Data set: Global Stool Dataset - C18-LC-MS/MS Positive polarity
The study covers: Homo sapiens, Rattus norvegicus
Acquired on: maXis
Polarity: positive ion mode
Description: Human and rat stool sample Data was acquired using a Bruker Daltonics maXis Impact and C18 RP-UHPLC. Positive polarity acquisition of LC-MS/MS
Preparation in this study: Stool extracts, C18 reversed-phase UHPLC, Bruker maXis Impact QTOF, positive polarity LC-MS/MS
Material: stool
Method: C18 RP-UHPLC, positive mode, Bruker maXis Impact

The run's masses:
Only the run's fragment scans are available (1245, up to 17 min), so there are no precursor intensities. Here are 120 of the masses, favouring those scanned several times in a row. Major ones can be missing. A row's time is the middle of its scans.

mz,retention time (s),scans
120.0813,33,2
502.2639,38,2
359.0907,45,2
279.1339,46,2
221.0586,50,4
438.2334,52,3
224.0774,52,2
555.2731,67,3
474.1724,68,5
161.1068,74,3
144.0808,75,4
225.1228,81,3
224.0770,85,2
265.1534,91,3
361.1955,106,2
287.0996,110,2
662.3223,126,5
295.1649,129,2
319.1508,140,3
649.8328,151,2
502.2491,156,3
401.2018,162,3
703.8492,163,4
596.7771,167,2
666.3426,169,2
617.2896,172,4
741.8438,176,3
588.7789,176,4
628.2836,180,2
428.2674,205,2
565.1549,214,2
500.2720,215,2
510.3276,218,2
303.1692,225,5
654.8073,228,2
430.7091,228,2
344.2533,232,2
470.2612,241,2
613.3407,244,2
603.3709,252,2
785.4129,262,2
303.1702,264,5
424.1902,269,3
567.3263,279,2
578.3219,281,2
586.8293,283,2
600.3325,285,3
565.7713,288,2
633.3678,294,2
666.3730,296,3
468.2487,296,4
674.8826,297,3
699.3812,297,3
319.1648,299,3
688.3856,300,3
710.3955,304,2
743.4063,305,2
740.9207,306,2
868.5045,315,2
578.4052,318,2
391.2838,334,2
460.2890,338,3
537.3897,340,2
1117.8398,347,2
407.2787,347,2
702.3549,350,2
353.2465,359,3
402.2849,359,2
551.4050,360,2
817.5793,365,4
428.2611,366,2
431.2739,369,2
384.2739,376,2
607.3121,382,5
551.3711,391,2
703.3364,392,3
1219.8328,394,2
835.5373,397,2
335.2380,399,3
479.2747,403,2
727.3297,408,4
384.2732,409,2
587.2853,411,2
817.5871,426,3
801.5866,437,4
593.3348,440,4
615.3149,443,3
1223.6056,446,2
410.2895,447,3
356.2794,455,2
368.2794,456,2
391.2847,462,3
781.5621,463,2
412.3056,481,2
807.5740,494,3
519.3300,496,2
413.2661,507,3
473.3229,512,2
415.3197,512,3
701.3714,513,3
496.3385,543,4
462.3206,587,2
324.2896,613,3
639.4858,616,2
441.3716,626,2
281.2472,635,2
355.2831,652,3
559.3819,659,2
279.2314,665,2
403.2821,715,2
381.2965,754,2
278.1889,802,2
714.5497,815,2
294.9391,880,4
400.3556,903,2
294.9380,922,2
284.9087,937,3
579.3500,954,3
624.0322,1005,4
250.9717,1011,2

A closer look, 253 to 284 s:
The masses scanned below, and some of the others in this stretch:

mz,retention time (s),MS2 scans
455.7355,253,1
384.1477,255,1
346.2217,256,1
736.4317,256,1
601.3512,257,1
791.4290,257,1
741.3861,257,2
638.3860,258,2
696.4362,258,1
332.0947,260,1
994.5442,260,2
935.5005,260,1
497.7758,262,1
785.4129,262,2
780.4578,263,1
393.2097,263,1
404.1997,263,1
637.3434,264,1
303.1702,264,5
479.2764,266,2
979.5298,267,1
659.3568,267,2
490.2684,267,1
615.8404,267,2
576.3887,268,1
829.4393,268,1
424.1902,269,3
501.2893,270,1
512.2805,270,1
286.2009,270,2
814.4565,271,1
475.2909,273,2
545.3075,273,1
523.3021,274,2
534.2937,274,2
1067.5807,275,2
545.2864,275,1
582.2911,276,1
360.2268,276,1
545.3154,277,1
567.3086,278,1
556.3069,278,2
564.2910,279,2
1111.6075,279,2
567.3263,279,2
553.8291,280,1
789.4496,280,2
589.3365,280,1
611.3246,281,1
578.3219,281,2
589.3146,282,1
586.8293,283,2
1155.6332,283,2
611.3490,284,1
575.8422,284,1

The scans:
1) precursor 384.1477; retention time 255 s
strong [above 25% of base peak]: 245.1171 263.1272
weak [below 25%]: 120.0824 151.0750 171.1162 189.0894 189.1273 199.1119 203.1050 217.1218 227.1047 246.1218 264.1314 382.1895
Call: The ion is C18H26NO6S+. Confidence 0.94.

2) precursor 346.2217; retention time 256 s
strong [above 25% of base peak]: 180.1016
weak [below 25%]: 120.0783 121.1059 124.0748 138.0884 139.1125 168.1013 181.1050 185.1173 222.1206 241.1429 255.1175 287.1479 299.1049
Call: Tentatively the lipid CAR 10:1;O2 (C17H31NO6, [M+H]+). A better scan would help confirm this. Confidence 0.68.

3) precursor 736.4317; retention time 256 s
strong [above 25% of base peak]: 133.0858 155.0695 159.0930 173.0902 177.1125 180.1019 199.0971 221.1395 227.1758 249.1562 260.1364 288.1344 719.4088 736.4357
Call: Tentative composition C32H66NO17+. A better scan would help confirm this. Confidence 0.90.

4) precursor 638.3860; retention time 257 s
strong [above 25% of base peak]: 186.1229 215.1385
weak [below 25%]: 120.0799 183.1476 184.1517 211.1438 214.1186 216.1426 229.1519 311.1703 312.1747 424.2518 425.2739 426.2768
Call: C30H52N7O8+; most likely C30H51N7O8 as [M+H]+. No structure assigned. Confidence 0.90. Class: Polypeptides.

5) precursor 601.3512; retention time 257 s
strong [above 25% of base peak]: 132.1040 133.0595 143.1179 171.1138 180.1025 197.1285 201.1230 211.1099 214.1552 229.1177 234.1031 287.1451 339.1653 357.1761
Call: C27H49N6O9+; most likely C27H48N6O9 as [M+H]+. No structure assigned. Confidence 0.78. Class: Carboxylic acids and derivatives. A better scan would help confirm this.

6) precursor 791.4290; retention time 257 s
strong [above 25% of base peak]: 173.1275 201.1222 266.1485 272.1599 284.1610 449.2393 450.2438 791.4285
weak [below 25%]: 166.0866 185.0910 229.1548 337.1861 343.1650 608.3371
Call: Tentative composition C37H59N8O11+. Confidence 0.64.
Structure candidates for C37H58N8O11 [M+H]+, most likely first: CC(NC(=O)C(NC(=O)C(N)C(C)O)C(C)C)C(=O)NC(C)C(=O)N1CCCC1C(=O)NC(CO)C(=O)NC(C(=O)NC(Cc1ccccc1)C(=O)O)C(C)C, p=40% | not listed, p=60%

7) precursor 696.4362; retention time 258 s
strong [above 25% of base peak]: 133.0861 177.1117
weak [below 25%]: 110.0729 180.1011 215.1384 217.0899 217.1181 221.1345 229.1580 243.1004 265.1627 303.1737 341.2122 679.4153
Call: Tentative composition C30H66NO16+. Confidence 0.76.

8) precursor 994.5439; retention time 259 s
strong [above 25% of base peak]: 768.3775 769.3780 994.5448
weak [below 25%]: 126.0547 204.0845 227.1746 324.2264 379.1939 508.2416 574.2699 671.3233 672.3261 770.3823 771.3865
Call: Tentative composition C46H76N9O15+. Confidence 0.66.

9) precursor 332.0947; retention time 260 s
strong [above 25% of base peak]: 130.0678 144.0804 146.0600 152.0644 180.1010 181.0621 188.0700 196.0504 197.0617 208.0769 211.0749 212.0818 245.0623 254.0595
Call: Fragments with one fitting formula: 144.0804 C10H10N+. Formula candidates: C17H18NO4S+ 0.65. If right, neutral C17H17NO4S, [M+H]+.

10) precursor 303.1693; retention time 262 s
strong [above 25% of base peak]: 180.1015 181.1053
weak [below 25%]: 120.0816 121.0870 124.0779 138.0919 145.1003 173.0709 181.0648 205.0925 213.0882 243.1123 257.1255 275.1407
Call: Precursor loses C2H6O to 257.1255. Tentative composition C17H23N2O3+. A better scan would help confirm this.

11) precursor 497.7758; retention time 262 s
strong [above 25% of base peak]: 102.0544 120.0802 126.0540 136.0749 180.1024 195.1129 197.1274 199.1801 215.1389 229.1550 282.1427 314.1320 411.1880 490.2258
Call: Fragments with one fitting formula: 120.0802 C8H10N+, 102.0544 C4H8NO2+.

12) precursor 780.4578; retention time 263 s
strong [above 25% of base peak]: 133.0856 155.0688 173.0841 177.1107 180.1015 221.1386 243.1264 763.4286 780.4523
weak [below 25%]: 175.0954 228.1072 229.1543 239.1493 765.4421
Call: Precursor loses NH3 to 763.4286.

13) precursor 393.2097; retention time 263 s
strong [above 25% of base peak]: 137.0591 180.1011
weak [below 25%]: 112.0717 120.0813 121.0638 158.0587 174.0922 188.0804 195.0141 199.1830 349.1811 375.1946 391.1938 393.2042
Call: Fragments with one fitting formula: 120.0813 C8H10N+.

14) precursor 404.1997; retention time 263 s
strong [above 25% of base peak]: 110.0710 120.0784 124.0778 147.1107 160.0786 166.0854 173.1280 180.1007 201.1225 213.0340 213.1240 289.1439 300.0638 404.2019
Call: Unassigned.

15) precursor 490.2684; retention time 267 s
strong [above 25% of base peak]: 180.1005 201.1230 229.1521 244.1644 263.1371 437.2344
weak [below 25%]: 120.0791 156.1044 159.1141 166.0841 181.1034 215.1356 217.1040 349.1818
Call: No confident match or formula.

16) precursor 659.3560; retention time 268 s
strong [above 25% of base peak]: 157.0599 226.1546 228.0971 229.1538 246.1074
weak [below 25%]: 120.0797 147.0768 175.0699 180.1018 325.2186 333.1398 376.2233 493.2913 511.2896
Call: Fragments with one fitting formula: 157.0599 C6H9N2O3+.

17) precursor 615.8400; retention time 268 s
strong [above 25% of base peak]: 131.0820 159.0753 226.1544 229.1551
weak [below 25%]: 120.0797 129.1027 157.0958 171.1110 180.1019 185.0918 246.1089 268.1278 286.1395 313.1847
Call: Fragments with one fitting formula: 129.1027 C6H13N2O+.

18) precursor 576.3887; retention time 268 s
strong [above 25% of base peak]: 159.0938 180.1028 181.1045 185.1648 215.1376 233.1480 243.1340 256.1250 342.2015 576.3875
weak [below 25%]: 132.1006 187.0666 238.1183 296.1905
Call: Tentative composition C33H54NO7+. Another ion of the same compound would help confirm this.

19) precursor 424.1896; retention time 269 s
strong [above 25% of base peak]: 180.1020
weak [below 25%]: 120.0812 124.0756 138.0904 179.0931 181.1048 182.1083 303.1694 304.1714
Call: Formula candidates: C20H30N3O5S+ 0.20.

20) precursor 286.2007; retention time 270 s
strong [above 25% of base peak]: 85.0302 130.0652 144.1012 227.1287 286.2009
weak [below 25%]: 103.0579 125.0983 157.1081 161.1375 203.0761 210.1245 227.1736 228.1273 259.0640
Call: Tentative composition C15H28NO4+. Much of the strong signal is not assigned to this ion.

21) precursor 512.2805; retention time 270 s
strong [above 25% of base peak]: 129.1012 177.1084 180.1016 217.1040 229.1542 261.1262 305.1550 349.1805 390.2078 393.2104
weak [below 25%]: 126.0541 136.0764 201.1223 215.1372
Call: Tentative composition C22H38N7O7+. This spectrum alone may not be enough to confirm it. Confidence 0.60.

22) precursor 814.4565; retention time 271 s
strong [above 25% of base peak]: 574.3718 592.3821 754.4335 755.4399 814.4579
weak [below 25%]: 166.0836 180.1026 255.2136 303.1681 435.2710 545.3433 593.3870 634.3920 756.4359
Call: Precursor loses C2H4O2 to 754.4335, C6H12O6 to 634.3920.

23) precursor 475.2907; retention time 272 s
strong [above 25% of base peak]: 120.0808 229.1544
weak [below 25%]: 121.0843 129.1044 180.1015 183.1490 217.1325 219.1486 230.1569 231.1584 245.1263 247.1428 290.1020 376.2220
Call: The ion is C25H39N4O5+. Confidence 1.00.

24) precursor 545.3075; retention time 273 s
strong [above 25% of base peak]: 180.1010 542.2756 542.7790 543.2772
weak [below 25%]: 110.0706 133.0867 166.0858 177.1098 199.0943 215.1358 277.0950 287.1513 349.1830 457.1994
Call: Tentative composition C22H41N8O8+. This spectrum alone may not be enough to confirm it.

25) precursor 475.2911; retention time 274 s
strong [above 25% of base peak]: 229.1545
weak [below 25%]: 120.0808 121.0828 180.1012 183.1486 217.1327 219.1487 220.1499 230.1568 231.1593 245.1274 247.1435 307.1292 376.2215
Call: C25H39N4O5+; most likely C25H38N4O5 as [M+H]+. No structure assigned. Confidence 1.00.
Structure candidates for C25H38N4O5 [M+H]+, most likely first: CCC(C)C(NC(=O)C1CCCN1C(=O)C(Cc1ccccc1)NC(=O)C(N)C(C)C)C(=O)O (in silico), p=12% | CC(C)CC(NC(=O)C1CCCN1C(=O)C(Cc1ccccc1)NC(=O)C(N)C(C)C)C(=O)O (in silico), p=5% | not listed, p=83%

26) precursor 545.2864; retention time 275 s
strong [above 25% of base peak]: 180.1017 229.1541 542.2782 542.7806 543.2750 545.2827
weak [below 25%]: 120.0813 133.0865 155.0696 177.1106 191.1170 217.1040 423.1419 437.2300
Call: Fragments with one fitting formula: 133.0865 C6H13O3+, 120.0813 C8H10N+.

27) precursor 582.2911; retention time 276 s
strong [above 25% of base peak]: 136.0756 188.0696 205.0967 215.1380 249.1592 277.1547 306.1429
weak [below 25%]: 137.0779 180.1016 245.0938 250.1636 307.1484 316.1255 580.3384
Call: C30H40N5O7+; most likely C30H39N5O7 as [M+H]+. No structure assigned. Confidence 0.97. Class: Polypeptides.
Structure candidates for C30H39N5O7 [M+H]+, most likely first: CCC(C)C(NC(=O)C(N)Cc1ccc(O)cc1)C(=O)NC(C(=O)NC(Cc1c[nH]c2ccccc12)C(=O)O)C(C)O (in silico), p=9% | CC(C)CC(NC(=O)C(N)Cc1ccc(O)cc1)C(=O)NC(C(=O)NC(Cc1c[nH]c2ccccc12)C(=O)O)C(C)O (in silico), p=6% | not listed, p=85%

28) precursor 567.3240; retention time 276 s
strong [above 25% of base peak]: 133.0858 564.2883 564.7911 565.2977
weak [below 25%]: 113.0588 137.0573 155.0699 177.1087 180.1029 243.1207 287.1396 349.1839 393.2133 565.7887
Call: Unassigned.

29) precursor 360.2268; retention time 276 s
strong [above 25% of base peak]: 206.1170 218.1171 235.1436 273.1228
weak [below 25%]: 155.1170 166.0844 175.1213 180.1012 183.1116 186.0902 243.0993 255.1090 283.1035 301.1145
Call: Unassigned.

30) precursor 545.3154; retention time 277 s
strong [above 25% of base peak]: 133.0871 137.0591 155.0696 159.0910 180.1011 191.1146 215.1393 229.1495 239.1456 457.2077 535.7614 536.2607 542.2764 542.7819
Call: Fragments with one fitting formula: 159.0910 C10H11N2+.

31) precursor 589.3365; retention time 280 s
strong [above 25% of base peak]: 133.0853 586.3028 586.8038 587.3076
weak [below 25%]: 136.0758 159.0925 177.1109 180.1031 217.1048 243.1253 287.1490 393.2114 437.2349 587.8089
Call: Fragments with one fitting formula: 136.0758 C8H10NO+.

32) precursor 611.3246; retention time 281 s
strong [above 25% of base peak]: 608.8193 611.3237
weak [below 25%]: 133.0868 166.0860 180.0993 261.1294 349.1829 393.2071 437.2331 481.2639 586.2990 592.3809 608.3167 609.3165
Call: No annotation.

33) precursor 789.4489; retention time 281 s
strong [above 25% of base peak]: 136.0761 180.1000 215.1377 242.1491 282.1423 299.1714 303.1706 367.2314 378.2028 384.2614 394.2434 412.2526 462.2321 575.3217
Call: C38H61N8O10+; most likely C38H60N8O10 as [M+H]+. No structure assigned. A better scan would help confirm this. Confidence 0.74.

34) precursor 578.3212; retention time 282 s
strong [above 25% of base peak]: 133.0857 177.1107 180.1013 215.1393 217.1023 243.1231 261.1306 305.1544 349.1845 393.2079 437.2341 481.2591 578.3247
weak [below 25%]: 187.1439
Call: No confident match or formula.

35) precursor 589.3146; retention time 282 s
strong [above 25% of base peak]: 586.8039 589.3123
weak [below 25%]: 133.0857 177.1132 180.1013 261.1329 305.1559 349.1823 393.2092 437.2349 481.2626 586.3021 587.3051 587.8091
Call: No annotation.

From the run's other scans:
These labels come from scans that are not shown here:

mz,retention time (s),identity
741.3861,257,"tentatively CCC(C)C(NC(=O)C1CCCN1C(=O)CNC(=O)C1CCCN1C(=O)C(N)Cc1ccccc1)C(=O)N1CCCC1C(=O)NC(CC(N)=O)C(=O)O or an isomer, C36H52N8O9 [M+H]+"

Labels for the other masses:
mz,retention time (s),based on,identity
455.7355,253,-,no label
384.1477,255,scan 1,C18H26NO6S+
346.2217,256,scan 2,"tentatively CAR 10:1;O2, C17H31NO6 [M+H]+"
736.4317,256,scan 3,"tentatively C32H66NO17+, in a PEG-type series, so probably a contaminant"
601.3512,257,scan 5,probably C27H48N6O9 [M+H]+
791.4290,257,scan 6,tentatively C37H59N8O11+
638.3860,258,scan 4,probably C30H51N7O8 [M+H]+
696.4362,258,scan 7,tentatively C30H66NO16+
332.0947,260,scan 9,no label
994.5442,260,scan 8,tentatively C46H76N9O15+
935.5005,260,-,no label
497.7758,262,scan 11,no label
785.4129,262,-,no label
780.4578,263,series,"probably a PEG-type polymer or detergent, in a series with steps of C2H4O"
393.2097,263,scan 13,no label
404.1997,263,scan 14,no label
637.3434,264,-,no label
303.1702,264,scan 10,tentatively C17H23N2O3+
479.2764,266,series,"probably a PEG-type polymer or detergent, in a series with steps of C2H4O"
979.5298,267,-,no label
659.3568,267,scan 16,no label
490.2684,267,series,"probably a PEG-type polymer or detergent, in a series with steps of C2H4O"
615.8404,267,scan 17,no label
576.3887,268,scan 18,tentatively C33H54NO7+
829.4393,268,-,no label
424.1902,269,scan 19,no label
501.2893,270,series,"probably a PEG-type polymer or detergent, in a series with steps of C2H4O"
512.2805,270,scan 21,tentatively C22H38N7O7+
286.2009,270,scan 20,tentatively C15H28NO4+ (the spectrum may be mixed)
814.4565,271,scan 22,no label
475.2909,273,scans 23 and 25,probably C25H38N4O5 [M+H]+
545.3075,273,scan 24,tentatively C22H41N8O8+
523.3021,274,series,"probably a PEG-type polymer or detergent, in a series with steps of C2H4O"
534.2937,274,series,"probably a PEG-type polymer or detergent, in a series with steps of C2H4O"
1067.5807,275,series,"probably a PEG-type polymer or detergent, in a series with steps of C2H4O"
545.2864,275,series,"probably a PEG-type polymer or detergent, in a series with steps of C2H4O"
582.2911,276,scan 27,probably C30H39N5O7 [M+H]+
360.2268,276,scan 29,no label
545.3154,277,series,"probably a PEG-type polymer or detergent, in a series with steps of C2H4O"
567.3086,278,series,"probably a PEG-type polymer or detergent, in a series with steps of C2H4O"
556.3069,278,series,"probably a PEG-type polymer or detergent, in a series with steps of C2H4O"
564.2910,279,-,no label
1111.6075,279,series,"probably a PEG-type polymer or detergent, in a series with steps of C2H4O"
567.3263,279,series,"probably a PEG-type polymer or detergent, in a series with steps of C2H4O"
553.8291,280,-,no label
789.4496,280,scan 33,probably C38H60N8O10 [M+H]+
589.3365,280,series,"probably a PEG-type polymer or detergent, in a series with steps of C2H4O"
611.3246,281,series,"probably a PEG-type polymer or detergent, in a series with steps of C2H4O"
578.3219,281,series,"probably a PEG-type polymer or detergent, in a series with steps of C2H4O"
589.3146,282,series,"probably a PEG-type polymer or detergent, in a series with steps of C2H4O"
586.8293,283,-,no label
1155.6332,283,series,"probably a PEG-type polymer or detergent, in a series with steps of C2H4O"
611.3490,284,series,"probably a PEG-type polymer or detergent, in a series with steps of C2H4O"
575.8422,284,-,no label